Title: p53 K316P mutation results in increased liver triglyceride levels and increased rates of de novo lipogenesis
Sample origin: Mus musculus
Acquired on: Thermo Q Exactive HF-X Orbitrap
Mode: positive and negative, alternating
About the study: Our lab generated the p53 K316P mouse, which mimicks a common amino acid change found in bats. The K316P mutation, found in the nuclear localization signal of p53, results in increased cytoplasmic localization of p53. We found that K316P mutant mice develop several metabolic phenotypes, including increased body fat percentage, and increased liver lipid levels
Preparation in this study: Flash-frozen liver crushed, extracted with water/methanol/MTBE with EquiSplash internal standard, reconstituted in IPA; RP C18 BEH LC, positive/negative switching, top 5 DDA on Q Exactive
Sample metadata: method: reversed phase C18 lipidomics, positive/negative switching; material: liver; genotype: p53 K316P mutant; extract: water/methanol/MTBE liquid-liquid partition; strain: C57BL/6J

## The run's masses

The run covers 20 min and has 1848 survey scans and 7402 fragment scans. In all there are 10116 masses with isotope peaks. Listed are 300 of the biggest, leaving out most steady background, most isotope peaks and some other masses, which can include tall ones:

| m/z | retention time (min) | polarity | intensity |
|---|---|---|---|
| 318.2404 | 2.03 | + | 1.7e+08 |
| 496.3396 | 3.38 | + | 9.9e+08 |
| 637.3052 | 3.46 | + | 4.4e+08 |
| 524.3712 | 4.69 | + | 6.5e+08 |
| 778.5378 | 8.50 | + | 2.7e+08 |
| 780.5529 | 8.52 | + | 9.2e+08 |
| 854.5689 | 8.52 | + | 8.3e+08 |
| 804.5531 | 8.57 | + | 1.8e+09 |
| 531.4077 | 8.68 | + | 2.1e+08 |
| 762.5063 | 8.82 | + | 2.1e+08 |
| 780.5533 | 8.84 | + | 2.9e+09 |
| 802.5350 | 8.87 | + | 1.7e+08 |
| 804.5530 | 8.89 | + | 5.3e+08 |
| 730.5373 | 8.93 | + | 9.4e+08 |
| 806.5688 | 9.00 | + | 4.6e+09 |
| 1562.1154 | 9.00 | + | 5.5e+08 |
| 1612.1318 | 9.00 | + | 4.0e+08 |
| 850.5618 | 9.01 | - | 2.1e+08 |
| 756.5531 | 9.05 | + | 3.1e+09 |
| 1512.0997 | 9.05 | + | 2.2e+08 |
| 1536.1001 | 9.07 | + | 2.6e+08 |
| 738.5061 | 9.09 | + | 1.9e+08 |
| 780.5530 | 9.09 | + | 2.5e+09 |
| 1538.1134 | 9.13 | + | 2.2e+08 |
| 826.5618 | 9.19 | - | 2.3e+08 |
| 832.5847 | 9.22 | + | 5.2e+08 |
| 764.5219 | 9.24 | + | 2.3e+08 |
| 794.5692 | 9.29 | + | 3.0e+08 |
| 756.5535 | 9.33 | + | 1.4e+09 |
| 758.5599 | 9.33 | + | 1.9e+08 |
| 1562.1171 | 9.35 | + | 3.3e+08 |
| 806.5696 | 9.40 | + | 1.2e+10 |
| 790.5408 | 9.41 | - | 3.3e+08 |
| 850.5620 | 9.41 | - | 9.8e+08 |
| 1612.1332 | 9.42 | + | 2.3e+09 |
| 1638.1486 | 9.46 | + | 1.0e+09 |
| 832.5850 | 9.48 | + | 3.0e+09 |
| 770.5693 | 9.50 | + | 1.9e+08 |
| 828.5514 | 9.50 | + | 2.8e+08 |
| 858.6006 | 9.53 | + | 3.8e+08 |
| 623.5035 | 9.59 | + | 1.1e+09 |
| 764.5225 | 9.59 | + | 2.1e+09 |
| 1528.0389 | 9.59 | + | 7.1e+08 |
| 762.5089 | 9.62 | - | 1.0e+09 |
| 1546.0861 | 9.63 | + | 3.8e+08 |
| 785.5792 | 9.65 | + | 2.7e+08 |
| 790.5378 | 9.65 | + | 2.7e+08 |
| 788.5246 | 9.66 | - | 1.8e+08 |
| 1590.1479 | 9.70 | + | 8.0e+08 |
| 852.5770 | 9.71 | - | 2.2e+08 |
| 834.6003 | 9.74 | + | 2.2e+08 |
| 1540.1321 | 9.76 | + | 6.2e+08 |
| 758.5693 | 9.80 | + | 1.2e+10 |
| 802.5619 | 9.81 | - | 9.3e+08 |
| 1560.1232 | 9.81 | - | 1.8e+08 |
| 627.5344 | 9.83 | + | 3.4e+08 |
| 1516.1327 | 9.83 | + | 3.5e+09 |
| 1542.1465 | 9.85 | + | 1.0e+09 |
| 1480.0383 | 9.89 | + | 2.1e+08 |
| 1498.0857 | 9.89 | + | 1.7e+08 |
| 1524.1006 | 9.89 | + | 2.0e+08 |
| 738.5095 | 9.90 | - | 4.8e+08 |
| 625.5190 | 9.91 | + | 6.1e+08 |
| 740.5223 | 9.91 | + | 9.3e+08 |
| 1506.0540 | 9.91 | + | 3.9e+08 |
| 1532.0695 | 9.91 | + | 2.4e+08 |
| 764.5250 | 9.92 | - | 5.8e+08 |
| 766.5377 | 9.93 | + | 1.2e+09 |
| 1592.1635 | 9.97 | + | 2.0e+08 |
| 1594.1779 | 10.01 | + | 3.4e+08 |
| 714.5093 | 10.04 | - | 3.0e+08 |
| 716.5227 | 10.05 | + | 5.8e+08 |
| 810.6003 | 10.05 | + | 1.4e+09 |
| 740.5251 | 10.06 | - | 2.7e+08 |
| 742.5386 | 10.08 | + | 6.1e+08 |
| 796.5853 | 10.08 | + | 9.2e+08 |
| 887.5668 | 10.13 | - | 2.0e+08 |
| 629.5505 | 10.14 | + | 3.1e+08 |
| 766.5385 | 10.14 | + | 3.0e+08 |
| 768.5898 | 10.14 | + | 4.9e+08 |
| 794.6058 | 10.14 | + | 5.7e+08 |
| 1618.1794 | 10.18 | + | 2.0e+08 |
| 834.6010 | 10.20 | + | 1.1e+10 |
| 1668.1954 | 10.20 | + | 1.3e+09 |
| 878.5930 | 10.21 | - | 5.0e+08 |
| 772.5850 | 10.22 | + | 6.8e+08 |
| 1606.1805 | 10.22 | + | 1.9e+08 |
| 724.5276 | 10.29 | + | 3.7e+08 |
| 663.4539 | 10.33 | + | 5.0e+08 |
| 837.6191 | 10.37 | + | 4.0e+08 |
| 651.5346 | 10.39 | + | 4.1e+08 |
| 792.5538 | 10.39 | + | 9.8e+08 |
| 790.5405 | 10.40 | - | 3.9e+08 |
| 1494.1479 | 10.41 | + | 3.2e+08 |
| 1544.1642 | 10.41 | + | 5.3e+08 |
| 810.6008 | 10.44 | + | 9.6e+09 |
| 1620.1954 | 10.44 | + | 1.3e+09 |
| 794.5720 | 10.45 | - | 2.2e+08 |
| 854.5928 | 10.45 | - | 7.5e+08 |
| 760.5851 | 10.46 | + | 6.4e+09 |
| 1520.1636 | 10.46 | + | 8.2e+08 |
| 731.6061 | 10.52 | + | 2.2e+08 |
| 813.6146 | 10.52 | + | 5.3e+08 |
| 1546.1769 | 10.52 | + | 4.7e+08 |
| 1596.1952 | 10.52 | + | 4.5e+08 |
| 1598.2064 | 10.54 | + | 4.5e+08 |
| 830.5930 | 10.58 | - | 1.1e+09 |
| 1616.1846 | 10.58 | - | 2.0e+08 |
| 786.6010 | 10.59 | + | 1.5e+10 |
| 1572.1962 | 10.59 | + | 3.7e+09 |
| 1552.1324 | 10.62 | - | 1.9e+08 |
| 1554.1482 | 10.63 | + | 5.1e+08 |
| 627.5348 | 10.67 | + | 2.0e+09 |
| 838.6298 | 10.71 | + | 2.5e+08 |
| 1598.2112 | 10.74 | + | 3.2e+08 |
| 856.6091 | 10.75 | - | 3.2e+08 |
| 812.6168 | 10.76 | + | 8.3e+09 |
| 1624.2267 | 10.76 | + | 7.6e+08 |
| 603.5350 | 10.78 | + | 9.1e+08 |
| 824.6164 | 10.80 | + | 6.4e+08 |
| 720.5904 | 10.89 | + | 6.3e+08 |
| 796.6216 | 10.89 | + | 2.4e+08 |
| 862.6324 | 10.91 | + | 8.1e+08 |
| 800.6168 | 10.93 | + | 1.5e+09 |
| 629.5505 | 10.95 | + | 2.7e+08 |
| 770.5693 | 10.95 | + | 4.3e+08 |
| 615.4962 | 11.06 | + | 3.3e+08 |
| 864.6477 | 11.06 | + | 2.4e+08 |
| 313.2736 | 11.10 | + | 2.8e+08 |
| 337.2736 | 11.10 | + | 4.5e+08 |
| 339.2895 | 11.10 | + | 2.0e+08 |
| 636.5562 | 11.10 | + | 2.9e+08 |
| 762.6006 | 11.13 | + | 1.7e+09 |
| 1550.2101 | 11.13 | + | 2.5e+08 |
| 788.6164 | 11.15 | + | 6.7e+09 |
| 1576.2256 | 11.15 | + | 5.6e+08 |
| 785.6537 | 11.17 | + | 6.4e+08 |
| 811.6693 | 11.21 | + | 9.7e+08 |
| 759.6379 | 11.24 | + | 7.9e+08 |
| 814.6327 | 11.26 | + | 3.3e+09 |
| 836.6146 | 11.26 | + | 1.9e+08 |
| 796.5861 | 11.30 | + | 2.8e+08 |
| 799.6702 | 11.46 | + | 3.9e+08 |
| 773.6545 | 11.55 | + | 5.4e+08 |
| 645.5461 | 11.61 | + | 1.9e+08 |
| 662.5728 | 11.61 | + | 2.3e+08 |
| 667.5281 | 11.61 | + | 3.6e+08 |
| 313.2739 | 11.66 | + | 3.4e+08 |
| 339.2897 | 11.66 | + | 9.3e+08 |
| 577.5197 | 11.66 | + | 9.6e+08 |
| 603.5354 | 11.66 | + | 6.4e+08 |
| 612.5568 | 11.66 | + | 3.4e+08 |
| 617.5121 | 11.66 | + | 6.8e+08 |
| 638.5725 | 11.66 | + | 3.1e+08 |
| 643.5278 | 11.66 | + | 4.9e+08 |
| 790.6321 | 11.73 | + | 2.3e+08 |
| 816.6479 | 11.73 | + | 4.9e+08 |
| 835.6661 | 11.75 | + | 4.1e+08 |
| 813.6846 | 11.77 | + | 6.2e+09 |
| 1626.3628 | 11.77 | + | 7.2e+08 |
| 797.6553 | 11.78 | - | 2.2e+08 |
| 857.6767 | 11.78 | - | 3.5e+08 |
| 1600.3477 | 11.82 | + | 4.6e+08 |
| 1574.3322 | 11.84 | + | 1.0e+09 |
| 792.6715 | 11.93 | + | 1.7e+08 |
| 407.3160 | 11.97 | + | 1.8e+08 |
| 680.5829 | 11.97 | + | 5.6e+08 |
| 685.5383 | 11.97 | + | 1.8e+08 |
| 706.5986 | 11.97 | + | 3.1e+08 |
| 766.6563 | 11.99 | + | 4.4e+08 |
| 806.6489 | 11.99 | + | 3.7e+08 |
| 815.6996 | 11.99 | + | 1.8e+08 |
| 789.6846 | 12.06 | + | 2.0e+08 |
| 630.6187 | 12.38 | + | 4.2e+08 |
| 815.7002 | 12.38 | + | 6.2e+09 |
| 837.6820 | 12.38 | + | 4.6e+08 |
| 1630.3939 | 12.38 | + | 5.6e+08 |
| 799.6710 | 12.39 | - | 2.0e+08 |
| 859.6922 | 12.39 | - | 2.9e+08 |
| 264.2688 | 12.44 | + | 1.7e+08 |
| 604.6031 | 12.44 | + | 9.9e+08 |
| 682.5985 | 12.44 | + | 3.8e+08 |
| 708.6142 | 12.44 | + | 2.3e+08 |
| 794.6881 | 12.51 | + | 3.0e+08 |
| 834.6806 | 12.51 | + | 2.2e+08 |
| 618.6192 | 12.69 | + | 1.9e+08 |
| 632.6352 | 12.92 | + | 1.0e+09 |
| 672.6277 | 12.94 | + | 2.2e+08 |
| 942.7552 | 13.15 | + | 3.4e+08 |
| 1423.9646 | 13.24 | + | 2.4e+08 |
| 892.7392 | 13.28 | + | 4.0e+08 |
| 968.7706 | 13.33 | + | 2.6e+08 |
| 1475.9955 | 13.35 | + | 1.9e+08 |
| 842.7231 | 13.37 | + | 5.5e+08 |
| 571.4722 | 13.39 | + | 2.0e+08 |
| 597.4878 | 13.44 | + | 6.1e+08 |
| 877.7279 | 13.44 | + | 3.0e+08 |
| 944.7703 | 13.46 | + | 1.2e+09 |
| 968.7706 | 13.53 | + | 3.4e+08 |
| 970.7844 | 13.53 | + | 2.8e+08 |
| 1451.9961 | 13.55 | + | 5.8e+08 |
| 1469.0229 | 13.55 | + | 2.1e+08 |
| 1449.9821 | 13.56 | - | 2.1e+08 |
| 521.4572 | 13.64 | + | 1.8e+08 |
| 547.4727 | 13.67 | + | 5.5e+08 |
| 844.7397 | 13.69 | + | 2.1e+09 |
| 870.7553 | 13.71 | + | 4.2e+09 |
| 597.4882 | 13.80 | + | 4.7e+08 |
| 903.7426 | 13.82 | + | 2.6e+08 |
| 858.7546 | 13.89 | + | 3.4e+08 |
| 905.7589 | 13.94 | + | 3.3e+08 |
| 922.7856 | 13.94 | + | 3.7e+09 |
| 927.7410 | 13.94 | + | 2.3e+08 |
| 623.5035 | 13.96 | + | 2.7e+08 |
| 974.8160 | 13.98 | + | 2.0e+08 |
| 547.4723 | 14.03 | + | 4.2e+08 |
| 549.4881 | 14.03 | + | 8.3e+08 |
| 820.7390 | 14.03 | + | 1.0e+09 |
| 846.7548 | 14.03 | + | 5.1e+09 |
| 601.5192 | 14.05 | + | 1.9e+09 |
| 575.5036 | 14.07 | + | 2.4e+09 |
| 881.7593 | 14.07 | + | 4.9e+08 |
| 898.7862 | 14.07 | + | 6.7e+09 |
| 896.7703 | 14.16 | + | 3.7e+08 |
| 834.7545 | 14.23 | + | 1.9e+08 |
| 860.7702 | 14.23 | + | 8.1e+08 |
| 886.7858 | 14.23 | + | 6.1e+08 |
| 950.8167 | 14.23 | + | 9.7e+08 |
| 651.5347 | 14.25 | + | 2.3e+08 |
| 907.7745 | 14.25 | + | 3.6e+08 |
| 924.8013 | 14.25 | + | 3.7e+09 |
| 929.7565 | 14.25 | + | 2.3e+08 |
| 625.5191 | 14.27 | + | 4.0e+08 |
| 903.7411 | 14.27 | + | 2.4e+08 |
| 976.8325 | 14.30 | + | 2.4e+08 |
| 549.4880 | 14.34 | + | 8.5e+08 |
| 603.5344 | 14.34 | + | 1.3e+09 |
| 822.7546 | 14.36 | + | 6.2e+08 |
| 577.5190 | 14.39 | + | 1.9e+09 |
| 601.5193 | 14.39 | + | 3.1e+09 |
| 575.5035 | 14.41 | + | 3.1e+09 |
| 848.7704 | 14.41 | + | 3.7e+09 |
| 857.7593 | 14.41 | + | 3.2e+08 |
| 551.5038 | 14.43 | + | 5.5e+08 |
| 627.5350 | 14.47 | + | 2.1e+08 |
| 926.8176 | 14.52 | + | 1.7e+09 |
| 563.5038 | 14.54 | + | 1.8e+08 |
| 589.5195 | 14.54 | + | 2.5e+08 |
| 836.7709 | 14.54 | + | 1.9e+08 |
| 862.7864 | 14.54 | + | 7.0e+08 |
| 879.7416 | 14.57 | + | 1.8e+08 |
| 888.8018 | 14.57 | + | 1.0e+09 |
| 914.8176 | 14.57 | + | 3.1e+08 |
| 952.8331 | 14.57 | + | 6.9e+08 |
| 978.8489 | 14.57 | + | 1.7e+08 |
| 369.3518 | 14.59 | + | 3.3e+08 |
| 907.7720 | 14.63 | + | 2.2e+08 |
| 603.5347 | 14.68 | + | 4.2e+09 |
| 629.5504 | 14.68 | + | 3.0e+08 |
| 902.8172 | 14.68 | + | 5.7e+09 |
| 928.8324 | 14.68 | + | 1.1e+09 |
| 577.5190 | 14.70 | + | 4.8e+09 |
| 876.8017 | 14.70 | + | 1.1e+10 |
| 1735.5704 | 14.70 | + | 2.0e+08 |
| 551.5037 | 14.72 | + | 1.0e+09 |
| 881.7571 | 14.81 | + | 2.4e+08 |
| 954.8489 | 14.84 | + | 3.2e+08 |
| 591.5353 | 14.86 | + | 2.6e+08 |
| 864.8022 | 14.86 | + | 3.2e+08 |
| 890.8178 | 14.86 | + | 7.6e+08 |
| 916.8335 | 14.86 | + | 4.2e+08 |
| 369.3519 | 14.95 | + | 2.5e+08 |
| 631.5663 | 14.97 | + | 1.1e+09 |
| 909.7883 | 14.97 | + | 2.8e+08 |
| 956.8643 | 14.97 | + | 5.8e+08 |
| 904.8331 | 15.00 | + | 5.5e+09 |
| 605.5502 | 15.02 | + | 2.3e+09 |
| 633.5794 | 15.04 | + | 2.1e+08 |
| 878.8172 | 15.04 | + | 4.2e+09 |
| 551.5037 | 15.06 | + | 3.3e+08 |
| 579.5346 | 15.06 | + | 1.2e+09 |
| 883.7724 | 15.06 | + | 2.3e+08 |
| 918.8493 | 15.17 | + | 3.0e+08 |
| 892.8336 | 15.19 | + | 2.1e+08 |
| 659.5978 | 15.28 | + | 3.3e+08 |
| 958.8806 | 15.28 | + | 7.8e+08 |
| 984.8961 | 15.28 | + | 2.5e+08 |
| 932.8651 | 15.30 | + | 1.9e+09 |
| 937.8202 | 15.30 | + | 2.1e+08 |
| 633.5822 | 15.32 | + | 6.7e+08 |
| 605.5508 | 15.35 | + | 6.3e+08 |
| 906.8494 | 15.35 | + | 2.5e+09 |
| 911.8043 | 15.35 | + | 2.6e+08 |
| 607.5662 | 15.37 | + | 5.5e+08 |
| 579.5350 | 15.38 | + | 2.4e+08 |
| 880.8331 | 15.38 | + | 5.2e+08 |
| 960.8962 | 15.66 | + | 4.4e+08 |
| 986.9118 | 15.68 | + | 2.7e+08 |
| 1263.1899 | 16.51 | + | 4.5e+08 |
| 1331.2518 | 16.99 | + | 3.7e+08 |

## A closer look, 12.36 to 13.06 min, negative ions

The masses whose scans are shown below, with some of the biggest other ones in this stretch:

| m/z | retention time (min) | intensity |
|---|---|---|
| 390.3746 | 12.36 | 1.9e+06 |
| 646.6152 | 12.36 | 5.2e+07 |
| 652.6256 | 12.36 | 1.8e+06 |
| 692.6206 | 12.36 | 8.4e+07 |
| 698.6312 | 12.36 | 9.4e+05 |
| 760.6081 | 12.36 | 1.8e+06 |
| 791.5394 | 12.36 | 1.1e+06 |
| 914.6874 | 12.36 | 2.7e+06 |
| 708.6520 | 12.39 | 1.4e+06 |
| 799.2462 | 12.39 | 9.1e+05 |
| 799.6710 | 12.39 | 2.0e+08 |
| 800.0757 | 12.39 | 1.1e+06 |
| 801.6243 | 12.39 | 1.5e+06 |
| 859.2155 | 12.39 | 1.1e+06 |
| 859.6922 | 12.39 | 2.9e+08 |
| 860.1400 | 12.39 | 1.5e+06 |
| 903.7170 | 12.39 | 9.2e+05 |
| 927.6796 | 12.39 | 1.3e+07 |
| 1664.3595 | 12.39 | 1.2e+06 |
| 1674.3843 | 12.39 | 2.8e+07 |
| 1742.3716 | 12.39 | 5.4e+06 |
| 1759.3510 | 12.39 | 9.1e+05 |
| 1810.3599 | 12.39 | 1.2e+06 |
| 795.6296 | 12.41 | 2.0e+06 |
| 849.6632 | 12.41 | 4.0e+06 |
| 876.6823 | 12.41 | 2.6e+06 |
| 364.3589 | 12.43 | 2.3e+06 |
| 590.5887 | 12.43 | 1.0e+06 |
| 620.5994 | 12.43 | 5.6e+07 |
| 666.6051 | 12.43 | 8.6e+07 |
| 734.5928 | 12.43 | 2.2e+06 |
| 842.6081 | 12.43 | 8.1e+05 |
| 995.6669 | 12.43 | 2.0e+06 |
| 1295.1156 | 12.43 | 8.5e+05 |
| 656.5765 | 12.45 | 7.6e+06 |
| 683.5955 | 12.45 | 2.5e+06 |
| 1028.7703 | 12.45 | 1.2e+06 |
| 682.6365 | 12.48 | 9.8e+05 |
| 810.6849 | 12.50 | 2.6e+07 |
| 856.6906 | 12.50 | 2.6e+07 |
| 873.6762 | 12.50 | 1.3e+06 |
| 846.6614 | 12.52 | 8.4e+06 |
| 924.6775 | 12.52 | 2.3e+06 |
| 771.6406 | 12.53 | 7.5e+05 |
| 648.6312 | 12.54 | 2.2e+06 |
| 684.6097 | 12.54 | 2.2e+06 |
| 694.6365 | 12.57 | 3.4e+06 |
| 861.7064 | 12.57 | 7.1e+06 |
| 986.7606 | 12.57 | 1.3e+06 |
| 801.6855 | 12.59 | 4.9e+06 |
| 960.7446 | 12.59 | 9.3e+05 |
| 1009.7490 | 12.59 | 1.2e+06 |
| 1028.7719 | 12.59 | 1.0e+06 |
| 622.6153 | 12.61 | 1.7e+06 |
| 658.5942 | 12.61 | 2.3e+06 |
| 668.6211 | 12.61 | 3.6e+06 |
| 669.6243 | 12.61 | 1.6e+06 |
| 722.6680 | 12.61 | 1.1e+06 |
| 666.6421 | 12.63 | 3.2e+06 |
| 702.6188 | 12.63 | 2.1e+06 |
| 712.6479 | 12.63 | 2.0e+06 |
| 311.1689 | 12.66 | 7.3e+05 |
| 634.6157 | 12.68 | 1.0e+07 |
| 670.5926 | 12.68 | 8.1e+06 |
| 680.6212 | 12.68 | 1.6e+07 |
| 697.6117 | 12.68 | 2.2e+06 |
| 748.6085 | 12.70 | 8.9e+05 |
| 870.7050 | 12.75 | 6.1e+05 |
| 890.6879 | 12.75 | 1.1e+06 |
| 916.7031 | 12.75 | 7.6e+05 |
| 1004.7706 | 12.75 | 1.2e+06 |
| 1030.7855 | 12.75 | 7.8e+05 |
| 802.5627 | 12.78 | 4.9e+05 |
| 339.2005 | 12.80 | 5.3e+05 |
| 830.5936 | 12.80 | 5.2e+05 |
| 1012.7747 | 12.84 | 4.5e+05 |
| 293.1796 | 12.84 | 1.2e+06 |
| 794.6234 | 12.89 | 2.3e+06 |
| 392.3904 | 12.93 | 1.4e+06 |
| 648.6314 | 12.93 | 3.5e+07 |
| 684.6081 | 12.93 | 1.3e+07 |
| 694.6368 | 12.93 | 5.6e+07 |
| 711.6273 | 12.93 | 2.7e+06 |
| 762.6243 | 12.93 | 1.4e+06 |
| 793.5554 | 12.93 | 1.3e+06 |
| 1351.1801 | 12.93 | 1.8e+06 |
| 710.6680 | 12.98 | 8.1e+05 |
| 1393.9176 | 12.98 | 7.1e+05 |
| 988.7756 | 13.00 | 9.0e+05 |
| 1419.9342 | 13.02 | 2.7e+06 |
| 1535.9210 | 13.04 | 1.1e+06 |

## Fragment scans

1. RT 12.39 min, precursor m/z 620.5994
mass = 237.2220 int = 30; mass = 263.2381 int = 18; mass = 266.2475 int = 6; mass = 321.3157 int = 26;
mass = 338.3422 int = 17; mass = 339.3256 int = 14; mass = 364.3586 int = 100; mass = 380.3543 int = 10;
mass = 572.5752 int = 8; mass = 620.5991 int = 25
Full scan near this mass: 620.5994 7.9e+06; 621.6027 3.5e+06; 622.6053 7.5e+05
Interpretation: Likely the lipid Cer 40:1;O2 (C40H79NO3, [M-H]-). Another ion of the same compound would help confirm this.
Annotated peaks: 620.5991 = C40H78NO3- (precursor); 380.3543 = C24H46NO2-; 364.3586 = C24H46NO-; 263.2381 = C18H31O-

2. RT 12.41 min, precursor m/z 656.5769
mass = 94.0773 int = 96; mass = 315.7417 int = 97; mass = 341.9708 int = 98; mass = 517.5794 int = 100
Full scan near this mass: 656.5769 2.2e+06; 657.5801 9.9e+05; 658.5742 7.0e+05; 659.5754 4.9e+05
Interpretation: Elutes with scan 1, and the two masses fit one molecule, C40H79NO3, as [M-H]- there and [M+Cl]- here. Without that clue: Likely inorganic or metal-containing ion.

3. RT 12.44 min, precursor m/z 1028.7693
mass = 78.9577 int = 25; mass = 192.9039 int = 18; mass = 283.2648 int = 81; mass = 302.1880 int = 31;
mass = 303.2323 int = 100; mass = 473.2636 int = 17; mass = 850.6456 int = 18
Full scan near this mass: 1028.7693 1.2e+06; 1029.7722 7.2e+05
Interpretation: Ion formula C61H107NO9P-; adduct and structure open. A better scan would help confirm this.

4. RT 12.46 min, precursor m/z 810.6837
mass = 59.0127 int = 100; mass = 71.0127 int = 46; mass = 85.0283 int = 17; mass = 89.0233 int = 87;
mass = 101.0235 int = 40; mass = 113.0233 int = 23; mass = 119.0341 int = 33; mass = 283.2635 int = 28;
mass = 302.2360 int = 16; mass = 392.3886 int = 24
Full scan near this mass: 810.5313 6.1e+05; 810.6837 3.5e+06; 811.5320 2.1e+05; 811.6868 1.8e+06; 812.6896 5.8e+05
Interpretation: Best ion formula, uncertain: C48H92NO8-.

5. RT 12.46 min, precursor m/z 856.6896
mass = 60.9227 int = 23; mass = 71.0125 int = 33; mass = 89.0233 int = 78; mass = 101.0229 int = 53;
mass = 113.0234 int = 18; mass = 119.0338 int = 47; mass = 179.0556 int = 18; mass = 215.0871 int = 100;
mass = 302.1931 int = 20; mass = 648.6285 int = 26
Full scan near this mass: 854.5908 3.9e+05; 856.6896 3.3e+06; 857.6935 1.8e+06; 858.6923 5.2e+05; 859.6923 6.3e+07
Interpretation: Elutes with scan 4, and the two masses fit one molecule, C48H93NO8, as [M-H]- there and [M+HCOO]- here. The ion is then C49H94NO10-.

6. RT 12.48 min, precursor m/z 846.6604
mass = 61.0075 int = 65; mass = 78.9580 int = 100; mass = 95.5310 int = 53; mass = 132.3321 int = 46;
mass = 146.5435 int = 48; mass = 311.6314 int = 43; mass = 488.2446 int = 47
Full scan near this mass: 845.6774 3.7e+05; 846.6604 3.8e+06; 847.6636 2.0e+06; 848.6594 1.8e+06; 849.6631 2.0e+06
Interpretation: Elutes with scan 4, and together they fit one molecule, C48H93NO8, as [M-H]- there and [M+Cl]- here. Going by this scan only: Best ion formula, uncertain: C47H93NO9P-. Some main peaks are unassigned, so the spectrum may be mixed.

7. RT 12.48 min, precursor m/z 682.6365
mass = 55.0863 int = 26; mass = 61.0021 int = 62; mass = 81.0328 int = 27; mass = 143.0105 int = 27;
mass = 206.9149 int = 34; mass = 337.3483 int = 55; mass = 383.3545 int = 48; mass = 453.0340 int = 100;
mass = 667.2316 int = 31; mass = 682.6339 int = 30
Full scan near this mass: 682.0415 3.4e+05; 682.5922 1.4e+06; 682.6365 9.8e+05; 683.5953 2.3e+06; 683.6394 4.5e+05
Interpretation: Best ion formula, uncertain: C42H84NO5-. Some main peaks are unassigned, so the spectrum may be mixed. The spectrum may be mixed.

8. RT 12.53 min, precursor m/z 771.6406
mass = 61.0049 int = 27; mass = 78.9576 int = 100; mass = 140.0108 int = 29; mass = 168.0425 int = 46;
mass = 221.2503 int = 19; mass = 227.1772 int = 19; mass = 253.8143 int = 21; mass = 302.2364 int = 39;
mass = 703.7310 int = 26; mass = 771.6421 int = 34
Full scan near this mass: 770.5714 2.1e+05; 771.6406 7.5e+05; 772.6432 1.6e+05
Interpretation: Best ion formula, uncertain: C44H88N2O6P-. A better scan would help confirm this.

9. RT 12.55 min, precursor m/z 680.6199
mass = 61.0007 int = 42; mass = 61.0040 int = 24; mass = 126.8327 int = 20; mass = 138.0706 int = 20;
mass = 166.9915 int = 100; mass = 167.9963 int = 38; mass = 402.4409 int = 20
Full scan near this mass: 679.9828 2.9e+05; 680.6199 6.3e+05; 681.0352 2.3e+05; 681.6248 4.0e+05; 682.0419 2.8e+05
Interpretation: Best ion formula, uncertain: C42H82NO5-. A better scan would help confirm this. Some main peaks are unassigned, so the spectrum may be mixed.

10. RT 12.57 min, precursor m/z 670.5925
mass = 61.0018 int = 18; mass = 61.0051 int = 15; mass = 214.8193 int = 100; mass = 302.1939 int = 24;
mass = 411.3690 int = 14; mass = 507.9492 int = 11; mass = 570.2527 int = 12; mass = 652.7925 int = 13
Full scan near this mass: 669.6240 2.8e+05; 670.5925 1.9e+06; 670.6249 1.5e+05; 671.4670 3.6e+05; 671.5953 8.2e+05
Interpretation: Comes out with scan 9, and the two masses fit one molecule, C41H81NO3, as [M+HCOO]- there and [M+Cl]- here. So this ion is probably C41H81ClNO3-.

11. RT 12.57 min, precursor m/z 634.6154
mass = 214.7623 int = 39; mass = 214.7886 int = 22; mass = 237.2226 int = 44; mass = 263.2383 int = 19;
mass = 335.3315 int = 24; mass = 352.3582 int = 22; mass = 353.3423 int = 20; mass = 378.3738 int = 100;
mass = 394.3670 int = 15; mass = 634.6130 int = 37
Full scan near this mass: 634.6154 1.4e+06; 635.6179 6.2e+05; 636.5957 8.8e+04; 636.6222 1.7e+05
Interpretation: Comes out with scan 9, and the two masses fit one molecule, C41H81NO3, as [M+HCOO]- there and [M-H]- here. The ion is then C41H80NO3-.

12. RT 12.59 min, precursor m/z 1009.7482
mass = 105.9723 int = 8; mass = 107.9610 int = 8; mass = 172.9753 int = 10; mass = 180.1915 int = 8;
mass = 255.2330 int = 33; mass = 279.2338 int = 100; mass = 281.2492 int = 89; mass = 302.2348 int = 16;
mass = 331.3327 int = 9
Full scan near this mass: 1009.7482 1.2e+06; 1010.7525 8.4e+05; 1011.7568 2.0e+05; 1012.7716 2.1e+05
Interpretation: Ion C58H106O11P-, likely [M-H]- of C58H107O11P; structure open. Likely class: Glycerophospholipids.
Annotated peaks: 281.2492 = C18H33O2-; 279.2338 = C18H31O2-; 255.2330 = C16H31O2-

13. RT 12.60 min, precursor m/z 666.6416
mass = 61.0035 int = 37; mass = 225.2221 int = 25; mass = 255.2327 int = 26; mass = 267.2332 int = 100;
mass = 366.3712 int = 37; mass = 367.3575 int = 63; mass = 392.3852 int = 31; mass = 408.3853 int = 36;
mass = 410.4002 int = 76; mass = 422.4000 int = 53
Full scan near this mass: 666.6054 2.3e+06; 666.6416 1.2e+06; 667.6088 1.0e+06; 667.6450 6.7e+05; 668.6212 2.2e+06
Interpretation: Best ion formula, uncertain: C42H84NO4-. Another ion of the same compound would help confirm this. The spectrum may be mixed.

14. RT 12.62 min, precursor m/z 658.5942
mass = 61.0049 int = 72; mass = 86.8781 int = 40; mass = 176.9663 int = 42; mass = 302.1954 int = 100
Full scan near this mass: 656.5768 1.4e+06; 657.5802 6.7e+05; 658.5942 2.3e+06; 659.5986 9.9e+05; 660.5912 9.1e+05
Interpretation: Best ion formula, uncertain: C40H81ClNO3-. Another ion of the same compound would help confirm this. Some main peaks are unassigned, so the spectrum may be mixed.

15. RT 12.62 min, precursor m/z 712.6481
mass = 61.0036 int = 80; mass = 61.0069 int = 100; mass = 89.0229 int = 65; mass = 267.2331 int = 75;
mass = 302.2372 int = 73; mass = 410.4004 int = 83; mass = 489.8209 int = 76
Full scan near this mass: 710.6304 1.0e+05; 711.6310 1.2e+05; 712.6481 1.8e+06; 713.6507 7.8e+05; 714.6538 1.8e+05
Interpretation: Appears at about the same time as scan 13, and the two masses fit one molecule, C42H85NO4, as [M-H]- there and [M+HCOO]- here. So this ion is probably C43H86NO6-.

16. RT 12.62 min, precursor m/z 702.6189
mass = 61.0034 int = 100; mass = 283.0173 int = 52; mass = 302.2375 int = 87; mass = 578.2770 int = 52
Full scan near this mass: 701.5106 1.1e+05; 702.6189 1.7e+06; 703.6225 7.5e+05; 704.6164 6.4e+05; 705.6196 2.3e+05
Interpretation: Appears at about the same time as scan 13, and the two masses fit one molecule, C42H85NO4, as [M-H]- there and [M+Cl]- here. That would make the ion C42H85ClNO4-.

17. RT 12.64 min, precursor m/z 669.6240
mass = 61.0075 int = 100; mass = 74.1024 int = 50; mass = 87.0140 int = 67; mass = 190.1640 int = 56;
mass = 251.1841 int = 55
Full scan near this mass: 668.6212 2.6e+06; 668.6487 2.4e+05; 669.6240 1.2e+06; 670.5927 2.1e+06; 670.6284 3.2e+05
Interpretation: Best ion formula, uncertain: C41H82NO5-. The selected precursor is its M+1 isotope peak.

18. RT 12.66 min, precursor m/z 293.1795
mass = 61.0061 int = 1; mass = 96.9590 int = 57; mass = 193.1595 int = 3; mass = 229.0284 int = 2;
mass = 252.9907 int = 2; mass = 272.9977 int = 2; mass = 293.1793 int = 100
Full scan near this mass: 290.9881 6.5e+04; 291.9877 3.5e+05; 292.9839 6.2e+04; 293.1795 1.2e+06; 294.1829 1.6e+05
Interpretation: Ion C14H29O4S-, likely [M-H]- of C14H30O4S; structure open.

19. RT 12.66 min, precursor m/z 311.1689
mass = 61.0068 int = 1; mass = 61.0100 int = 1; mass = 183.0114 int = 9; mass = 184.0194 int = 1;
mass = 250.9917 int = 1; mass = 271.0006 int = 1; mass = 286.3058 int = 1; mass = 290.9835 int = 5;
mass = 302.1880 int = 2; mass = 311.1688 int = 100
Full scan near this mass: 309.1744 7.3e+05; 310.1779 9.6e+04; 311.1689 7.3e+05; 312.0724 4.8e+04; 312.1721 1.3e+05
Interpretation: Ion C17H27O3S-, likely [M-H]- of C17H28O3S; structure open.

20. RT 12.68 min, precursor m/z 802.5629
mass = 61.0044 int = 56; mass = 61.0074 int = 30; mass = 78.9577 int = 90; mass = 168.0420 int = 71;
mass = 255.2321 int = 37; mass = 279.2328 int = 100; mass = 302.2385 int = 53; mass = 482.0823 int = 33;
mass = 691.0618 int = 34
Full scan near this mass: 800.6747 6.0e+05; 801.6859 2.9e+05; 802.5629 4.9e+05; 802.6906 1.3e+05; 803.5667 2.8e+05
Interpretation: Best ion formula, uncertain: C43H81NO10P-. A better scan would help confirm this.

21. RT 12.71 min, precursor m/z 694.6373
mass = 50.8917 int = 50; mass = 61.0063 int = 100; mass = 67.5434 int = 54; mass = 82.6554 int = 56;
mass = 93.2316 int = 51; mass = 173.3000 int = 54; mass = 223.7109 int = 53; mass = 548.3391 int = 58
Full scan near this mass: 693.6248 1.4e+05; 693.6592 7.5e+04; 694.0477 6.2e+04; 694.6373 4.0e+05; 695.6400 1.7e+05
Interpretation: Best ion formula, uncertain: C43H84NO5-. A better scan would help confirm this. Some main peaks are unassigned, so the spectrum may be mixed.

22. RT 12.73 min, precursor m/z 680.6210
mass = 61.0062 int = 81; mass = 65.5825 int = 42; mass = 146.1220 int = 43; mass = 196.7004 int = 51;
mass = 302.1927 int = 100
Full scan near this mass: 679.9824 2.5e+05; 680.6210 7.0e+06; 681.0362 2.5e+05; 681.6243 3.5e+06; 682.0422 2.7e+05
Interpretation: Best ion formula, uncertain: C42H82NO5-. Some main peaks are unassigned, so the spectrum may be mixed.

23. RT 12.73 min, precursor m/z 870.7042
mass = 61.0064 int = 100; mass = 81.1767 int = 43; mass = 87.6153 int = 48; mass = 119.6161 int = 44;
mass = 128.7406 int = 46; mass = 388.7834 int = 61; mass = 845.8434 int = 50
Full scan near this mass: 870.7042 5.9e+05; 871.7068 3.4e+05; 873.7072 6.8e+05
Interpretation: Best ion formula, uncertain: C50H96NO10-. Some main peaks are unassigned, so the spectrum may be mixed.

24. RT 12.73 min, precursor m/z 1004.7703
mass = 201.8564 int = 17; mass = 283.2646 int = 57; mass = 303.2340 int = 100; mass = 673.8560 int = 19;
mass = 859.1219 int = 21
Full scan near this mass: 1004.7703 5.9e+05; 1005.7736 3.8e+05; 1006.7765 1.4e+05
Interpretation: Best ion formula, uncertain: C59H107NO9P-.
Annotated peaks: 303.2340 = C20H31O2-; 283.2646 = C18H35O2-
Ranked candidates for C59H108NO9P [M-H]-: CCCCCC=CCC=CCC=CCC=CCCCC(=O)OC(COC(=O)CCCCCCCCCCCCCCCCC)COP(=O)(O)OCCNC(=O)CCCCCCCCCCCCCCC (0.12); CCC=CCC=CCC=CCC=CCCCCCCC(=O)OC(COC(=O)CCCCCCCCCCCCCCCCC)COP(=O)(O)OCCNC(=O)CCCCCCCCCCCCCCC (0.06); CCC=CCC=CCC=CCC=CCCCCCCC(=O)OCC(COP(=O)(O)OCCNC(=O)CCCCCCC)OC(=O)CCCCCCCCCCCCCCCCCCCCCCCCC (0.03); CCC=CCC=CCC=CCC=CCCCCCCC(=O)OCC(COP(=O)(O)OCCNC(=O)CCCCCCCCCCC)OC(=O)CCCCCCCCCCCCCCCCCCCCC (0.03); other (0.76)

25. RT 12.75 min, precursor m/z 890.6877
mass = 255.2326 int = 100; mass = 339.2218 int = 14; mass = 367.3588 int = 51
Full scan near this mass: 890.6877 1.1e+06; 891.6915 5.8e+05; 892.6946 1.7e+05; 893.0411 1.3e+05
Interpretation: Best ion formula, uncertain: C49H97NO10P-.

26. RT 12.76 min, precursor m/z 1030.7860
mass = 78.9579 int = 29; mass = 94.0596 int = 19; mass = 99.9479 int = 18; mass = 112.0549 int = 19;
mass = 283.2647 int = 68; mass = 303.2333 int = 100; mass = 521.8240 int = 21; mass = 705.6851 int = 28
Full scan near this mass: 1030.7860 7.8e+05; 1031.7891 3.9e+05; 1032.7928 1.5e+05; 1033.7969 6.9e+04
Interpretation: Best ion formula, uncertain: C61H109NO9P-. A better scan would help confirm this.
Annotated peaks: 303.2333 = C20H31O2-; 283.2647 = C18H35O2-
Ranked candidates for C61H110NO9P [M-H]-: CCC=CCC=CCC=CCC=CCCCCCCC(=O)OC(COC(=O)CCCCCCCCCCCCCCCCC)COP(=O)(O)OCCNC(=O)CCCCCCCCCC=CCCCCCC (0.07); CCC=CCC=CCC=CCC=CCCCCCCC(=O)OC(COC(=O)CCCCCCCCCCCCCCCCC)COP(=O)(O)OCCNC(=O)CCCCCCCC=CCCCCCCCC (0.04); CCCCCC=CCC=CCC=CCC=CCCCC(=O)OC(COC(=O)CCCCCCCCCCCCCCCCC)COP(=O)(O)OCCNC(=O)CCCCCCCC=CCCCCCCCC (0.04); CCC=CCC=CCC=CCC=CCCCCCCC(=O)OCC(COP(=O)(O)OCCNC(=O)CCCCCCCCCCC)OC(=O)CCCCCCCCCCCCCC=CCCCCCCCC (0.03); CCC=CCC=CCC=CCC=CCCCCCCC(=O)OCC(COP(=O)(O)OCCNC(=O)CCCCCCCCC)OC(=O)CCCCCCCCCCCCCCCC=CCCCCCCCC (0.03); other (0.79)

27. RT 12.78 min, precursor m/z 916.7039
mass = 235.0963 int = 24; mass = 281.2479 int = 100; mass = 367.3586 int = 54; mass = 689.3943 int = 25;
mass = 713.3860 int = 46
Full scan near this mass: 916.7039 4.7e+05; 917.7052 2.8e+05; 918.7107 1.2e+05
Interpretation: Best ion formula, uncertain: C51H99NO10P-.

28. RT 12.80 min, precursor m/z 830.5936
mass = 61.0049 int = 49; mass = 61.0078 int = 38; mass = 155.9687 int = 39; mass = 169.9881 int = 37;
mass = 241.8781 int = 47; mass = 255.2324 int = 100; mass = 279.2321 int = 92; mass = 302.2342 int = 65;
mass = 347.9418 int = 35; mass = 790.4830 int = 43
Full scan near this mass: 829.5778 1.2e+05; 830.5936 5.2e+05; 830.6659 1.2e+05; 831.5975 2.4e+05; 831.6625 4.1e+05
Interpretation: Best ion formula, uncertain: C45H85NO10P-.

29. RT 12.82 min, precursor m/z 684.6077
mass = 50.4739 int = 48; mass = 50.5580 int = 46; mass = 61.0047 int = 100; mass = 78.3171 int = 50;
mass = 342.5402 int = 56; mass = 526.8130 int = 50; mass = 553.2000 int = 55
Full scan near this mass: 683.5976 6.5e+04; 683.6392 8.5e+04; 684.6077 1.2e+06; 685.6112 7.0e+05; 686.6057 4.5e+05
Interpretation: Ion formula C42H83ClNO3-; adduct and structure open. Another ion of the same compound would help confirm this. Some main peaks are unassigned, so the spectrum may be mixed.

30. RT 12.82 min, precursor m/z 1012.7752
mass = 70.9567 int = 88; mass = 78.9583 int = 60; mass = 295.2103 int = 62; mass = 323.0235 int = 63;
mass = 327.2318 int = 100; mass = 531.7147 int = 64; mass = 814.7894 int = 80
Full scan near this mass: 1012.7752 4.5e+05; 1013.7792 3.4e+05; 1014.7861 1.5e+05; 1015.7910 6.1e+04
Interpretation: Tentatively the lipid PE 56:7 (C61H108NO8P, [M-H]-).

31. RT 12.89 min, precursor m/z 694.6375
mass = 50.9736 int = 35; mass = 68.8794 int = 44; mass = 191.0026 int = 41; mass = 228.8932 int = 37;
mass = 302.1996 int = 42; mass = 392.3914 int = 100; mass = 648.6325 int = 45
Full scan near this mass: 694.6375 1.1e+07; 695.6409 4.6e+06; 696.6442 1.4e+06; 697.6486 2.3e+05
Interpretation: Appears at about the same time as scan 29, and the two masses fit one molecule, C42H83NO3, as [M+Cl]- there and [M+HCOO]- here. So this ion is probably C43H84NO5-.
Annotated peaks: 648.6325 = C42H82NO3- loss of CH2O2; 392.3914 = C26H50NO-; 302.1996 = C15H28NO5-

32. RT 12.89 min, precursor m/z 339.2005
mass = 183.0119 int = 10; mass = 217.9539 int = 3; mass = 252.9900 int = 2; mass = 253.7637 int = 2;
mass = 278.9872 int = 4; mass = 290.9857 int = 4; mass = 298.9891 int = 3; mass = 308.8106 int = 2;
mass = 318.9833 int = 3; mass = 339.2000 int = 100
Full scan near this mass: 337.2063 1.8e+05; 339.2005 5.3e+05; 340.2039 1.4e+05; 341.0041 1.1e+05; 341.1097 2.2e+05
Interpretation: Ion C19H31O3S-, likely [M-H]- of C19H32O3S; structure open.

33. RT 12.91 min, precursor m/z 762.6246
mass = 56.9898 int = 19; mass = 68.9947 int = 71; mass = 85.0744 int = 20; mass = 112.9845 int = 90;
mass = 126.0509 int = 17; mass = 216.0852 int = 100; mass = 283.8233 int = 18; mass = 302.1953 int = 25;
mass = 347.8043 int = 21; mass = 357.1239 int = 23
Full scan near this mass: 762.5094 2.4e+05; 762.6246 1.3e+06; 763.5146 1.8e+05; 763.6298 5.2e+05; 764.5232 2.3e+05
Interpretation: Elutes with scan 29, and together they fit one molecule, C42H83NO3, as [M+Cl]- there and [M+CF3COO]- here. Going by this scan only: Best ion formula, uncertain: C44H85NNaO7-. Another ion of the same compound would help confirm this.

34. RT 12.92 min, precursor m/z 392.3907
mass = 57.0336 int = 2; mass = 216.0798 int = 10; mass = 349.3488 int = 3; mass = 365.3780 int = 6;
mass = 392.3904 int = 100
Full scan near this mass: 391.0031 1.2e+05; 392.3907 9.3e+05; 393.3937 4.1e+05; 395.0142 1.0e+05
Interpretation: Best ion formula, uncertain: C26H50NO-. May be an in-source fragment.

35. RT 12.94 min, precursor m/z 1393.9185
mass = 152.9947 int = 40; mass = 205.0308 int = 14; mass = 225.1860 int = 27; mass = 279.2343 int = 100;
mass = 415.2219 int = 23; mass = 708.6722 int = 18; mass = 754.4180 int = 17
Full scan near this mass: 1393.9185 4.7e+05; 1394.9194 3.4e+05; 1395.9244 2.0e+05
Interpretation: Tentatively the lipid CL 68:7 (C77H136O17P2, [M-H]-). A better scan would help confirm this.
Annotated peaks: 279.2343 = C18H31O2-; 225.1860 = C14H25O2-

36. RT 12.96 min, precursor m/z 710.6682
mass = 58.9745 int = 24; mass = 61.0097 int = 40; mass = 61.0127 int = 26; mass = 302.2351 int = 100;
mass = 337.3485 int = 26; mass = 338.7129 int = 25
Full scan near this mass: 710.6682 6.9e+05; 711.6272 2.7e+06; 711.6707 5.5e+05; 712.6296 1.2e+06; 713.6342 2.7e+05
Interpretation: Best ion formula, uncertain: C44H88NO5-. A better scan would help confirm this.
Annotated peaks: 337.3485 = C23H45O-; 302.2351 = C16H32NO4-

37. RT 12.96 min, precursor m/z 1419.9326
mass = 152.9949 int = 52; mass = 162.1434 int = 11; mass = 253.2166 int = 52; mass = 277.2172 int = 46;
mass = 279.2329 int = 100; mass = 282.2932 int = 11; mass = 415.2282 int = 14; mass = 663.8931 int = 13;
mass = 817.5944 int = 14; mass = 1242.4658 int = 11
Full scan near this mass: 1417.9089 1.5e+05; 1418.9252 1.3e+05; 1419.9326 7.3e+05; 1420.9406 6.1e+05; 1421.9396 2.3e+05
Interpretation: Best ion formula, uncertain: C79H137O17P2-. This spectrum alone may not be enough to confirm it.
Annotated peaks: 279.2329 = C18H31O2-; 277.2172 = C18H29O2-

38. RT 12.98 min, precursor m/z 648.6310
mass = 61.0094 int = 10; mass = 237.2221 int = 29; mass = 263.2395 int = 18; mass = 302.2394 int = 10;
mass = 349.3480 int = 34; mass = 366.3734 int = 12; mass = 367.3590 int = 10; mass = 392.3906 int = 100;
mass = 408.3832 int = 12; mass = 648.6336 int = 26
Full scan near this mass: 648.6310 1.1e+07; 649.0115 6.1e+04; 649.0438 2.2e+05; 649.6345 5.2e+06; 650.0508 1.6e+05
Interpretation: Elutes with scan 29, and together they fit one molecule, C42H83NO3, as [M+Cl]- there and [M-H]- here. Likely the lipid Cer 42:1;O2 (C42H83NO3, [M-H]-). A better scan would help confirm this.
Annotated peaks: 648.6336 = C42H82NO3- (precursor); 392.3906 = C26H50NO-; 367.3590 = C24H47O2-; 349.3480 = C24H45O-; 263.2395 = C18H31O-

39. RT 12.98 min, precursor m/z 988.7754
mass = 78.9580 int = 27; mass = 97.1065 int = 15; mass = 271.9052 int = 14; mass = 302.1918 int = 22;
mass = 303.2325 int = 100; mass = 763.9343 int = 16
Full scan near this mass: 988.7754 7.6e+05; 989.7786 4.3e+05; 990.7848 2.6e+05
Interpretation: Best ion formula, uncertain: C59H107NO8P-. A better scan would help confirm this.

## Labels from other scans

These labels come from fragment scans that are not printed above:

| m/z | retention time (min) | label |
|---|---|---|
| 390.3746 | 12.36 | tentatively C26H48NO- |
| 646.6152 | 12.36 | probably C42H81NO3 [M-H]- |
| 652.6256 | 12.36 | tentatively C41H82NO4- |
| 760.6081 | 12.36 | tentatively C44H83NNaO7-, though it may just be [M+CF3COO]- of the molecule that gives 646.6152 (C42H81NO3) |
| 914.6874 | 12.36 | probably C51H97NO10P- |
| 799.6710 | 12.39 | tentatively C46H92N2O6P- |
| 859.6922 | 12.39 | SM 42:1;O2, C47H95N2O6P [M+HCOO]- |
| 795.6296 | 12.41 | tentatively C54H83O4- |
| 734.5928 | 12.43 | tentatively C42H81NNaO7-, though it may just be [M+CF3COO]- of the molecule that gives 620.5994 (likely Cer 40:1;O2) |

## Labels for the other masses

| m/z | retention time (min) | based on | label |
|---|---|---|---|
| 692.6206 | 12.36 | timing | probably [M+HCOO]- of the molecule that gives 646.6152 (C42H81NO3) |
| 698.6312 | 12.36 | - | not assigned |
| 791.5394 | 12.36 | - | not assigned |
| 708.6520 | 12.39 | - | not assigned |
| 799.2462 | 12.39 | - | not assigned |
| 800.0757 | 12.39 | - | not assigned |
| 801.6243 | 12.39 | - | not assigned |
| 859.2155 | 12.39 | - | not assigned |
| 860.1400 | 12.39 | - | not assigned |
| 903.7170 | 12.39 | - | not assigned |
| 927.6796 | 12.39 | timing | probably [M+HCOO+HCOONa]- of the molecule that gives 859.6922 (SM 42:1;O2) |
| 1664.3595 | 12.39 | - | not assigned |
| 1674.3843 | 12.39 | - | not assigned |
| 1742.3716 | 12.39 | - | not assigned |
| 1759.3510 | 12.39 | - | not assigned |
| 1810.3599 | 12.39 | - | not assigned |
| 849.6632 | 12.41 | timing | probably [M+Cl]- of the molecule that gives 859.6922 (SM 42:1;O2) |
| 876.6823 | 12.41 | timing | probably [M+NO3]- of the molecule that gives 859.6922 (SM 42:1;O2) |
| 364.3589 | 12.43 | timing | probably an in-source fragment of the molecule that gives 620.5994 (likely Cer 40:1;O2) |
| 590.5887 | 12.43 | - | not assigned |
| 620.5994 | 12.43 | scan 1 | likely Cer 40:1;O2, C40H79NO3 [M-H]- |
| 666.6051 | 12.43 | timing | probably [M+HCOO]- of the molecule that gives 620.5994 (likely Cer 40:1;O2) |
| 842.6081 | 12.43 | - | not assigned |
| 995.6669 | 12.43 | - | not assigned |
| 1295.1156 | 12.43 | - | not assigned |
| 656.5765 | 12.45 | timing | probably [M+Cl]- of the molecule that gives 620.5994 (likely Cer 40:1;O2) |
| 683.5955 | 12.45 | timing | probably [M+NO3]- of the molecule that gives 620.5994 (likely Cer 40:1;O2) |
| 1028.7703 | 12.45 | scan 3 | probably C61H107NO9P- |
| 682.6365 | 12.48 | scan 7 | tentatively C42H84NO5- (the spectrum may be mixed) |
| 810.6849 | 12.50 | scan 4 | tentatively C48H92NO8-, which with 856.6906 and 924.6775 fits [M-H]- of C48H93NO8 |
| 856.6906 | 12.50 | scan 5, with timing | probably [M+HCOO]- of the molecule that gives 810.6849 (tentatively C48H93NO8) |
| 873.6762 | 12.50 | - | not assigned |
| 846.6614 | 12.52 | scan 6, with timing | tentatively C47H93NO9P- (the spectrum may be mixed), though it may just be [M+Cl]- of the molecule that gives 810.6849 (tentatively C48H93NO8) |
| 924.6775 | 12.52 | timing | probably [M+CF3COO]- of the molecule that gives 810.6849 (tentatively C48H93NO8) |
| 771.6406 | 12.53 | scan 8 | tentatively C44H88N2O6P- |
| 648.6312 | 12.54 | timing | probably [M-H]- of the molecule that gives 694.6365 (tentatively C42H83NO3) |
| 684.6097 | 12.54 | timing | probably [M+Cl]- of the molecule that gives 694.6365 (tentatively C42H83NO3) |
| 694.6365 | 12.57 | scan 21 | tentatively C43H84NO5- (the spectrum may be mixed), which with 648.6312 and 684.6097 fits [M+HCOO]- of C42H83NO3 |
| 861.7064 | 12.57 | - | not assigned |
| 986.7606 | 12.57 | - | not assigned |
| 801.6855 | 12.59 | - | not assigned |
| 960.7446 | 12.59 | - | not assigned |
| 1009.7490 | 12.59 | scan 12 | probably C58H107O11P [M-H]- |
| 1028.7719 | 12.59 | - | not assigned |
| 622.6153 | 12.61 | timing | probably [M-H]- of the molecule that gives 658.5942 (tentatively C40H81NO3) |
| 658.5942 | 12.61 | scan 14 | tentatively C40H81ClNO3- (the spectrum may be mixed), which with 622.6153 and 668.6211 fits [M+Cl]- of C40H81NO3 |
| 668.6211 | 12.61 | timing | probably [M+HCOO]- of the molecule that gives 658.5942 (tentatively C40H81NO3) |
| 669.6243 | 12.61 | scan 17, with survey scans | probably an isotope peak of 668.6211 |
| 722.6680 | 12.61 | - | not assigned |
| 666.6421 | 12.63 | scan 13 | tentatively C42H84NO4- (the spectrum may be mixed), which with 712.6479 and 702.6188 fits [M-H]- of C42H85NO4 |
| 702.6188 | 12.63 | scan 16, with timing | probably [M+Cl]- of the molecule that gives 666.6421 (tentatively C42H85NO4) |
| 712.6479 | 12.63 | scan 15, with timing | probably [M+HCOO]- of the molecule that gives 666.6421 (tentatively C42H85NO4) |
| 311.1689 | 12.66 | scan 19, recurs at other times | probably C17H28O3S [M-H]- (perhaps background, or a peak's tail) |
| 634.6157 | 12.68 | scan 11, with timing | probably [M-H]- of the molecule that gives 680.6212 (tentatively C41H81NO3) |
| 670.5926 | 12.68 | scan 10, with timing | probably [M+Cl]- of the molecule that gives 680.6212 (tentatively C41H81NO3) |
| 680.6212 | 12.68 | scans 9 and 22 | tentatively C42H82NO5- (the spectrum may be mixed), which with 634.6157, 670.5926, 697.6117 and 748.6085 fits [M+HCOO]- of C41H81NO3 |
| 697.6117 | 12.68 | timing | probably [M+NO3]- of the molecule that gives 680.6212 (tentatively C41H81NO3) |
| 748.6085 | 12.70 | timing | probably [M+HCOO+HCOONa]- of the molecule that gives 680.6212 (tentatively C41H81NO3) |
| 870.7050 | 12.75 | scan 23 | tentatively C50H96NO10- (the spectrum may be mixed) |
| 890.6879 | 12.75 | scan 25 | tentatively C49H97NO10P- |
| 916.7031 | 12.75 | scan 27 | tentatively C51H99NO10P- |
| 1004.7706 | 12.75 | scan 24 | tentatively C59H107NO9P- |
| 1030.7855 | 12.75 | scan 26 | tentatively C61H109NO9P- |
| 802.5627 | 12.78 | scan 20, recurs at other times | tentatively C43H81NO10P- (perhaps background, or a peak's tail) |
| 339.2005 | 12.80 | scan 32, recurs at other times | probably C19H32O3S [M-H]- (perhaps background, or a peak's tail) |
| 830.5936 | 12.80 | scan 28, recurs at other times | tentatively C45H85NO10P- (perhaps background, or a peak's tail) |
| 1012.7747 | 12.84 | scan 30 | tentatively PE 56:7, C61H108NO8P [M-H]- |
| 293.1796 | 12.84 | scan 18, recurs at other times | probably C14H30O4S [M-H]- (perhaps background, or a peak's tail) |
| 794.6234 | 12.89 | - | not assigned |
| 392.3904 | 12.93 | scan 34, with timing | C26H50NO-, probably an in-source fragment of the molecule that gives 648.6314 (likely Cer 42:1;O2) |
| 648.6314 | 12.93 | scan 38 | likely Cer 42:1;O2, C42H83NO3 [M-H]- |
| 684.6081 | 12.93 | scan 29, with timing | probably [M+Cl]- of the molecule that gives 648.6314 (likely Cer 42:1;O2) |
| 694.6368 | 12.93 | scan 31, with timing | probably [M+HCOO]- of the molecule that gives 648.6314 (likely Cer 42:1;O2) |
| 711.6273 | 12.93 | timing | probably [M+NO3]- of the molecule that gives 648.6314 (likely Cer 42:1;O2) |
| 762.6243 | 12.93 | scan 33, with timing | tentatively C44H85NNaO7-, though it may just be [M+CF3COO]- of the molecule that gives 648.6314 (likely Cer 42:1;O2) |
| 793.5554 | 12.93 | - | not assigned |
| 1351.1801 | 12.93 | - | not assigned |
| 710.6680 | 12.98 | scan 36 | tentatively C44H88NO5- |
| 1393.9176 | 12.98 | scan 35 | tentatively CL 68:7, C77H136O17P2 [M-H]- |
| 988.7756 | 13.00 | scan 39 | tentatively C59H107NO8P- |
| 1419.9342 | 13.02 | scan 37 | tentatively C79H137O17P2- |
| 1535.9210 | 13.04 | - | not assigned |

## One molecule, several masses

- At 12.36 min, 2 masses probably come from one molecule, C42H81NO3: 646.6152 [M-H]- and 692.6206 [M+HCOO]-.
- At 12.39 min, 4 masses probably come from one molecule, SM 42:1;O2 (C47H95N2O6P): 859.6922 [M+HCOO]-, 849.6632 [M+Cl]-, 876.6823 [M+NO3]- and 927.6796 [M+HCOO+HCOONa]-.
- At 12.43 min, 5 masses probably come from one molecule, likely Cer 40:1;O2 (C40H79NO3): 620.5994 [M-H]-, 666.6051 [M+HCOO]-, 656.5765 [M+Cl]-, 683.5955 [M+NO3]- and 364.3589 fragment.
- At 12.50 min, 3 masses probably come from one molecule, C48H93NO8: 810.6849 [M-H]-, 856.6906 [M+HCOO]- and 924.6775 [M+CF3COO]-.
- At 12.57 min, 3 masses probably come from one molecule, C42H83NO3: 694.6365 [M+HCOO]-, 648.6312 [M-H]- and 684.6097 [M+Cl]-.
- At 12.61 min, 3 masses probably come from one molecule, C40H81NO3: 658.5942 [M+Cl]-, 622.6153 [M-H]- and 668.6211 [M+HCOO]-.
- At 12.63 min, 3 masses probably come from one molecule, C42H85NO4: 666.6421 [M-H]-, 712.6479 [M+HCOO]- and 702.6188 [M+Cl]-.
- At 12.68 min, 5 masses probably come from one molecule, C41H81NO3: 680.6212 [M+HCOO]-, 634.6157 [M-H]-, 670.5926 [M+Cl]-, 697.6117 [M+NO3]- and 748.6085 [M+HCOO+HCOONa]-.
- At 12.93 min, 5 masses probably come from one molecule, likely Cer 42:1;O2 (C42H83NO3): 648.6314 [M-H]-, 694.6368 [M+HCOO]-, 684.6081 [M+Cl]-, 711.6273 [M+NO3]- and 392.3904 fragment.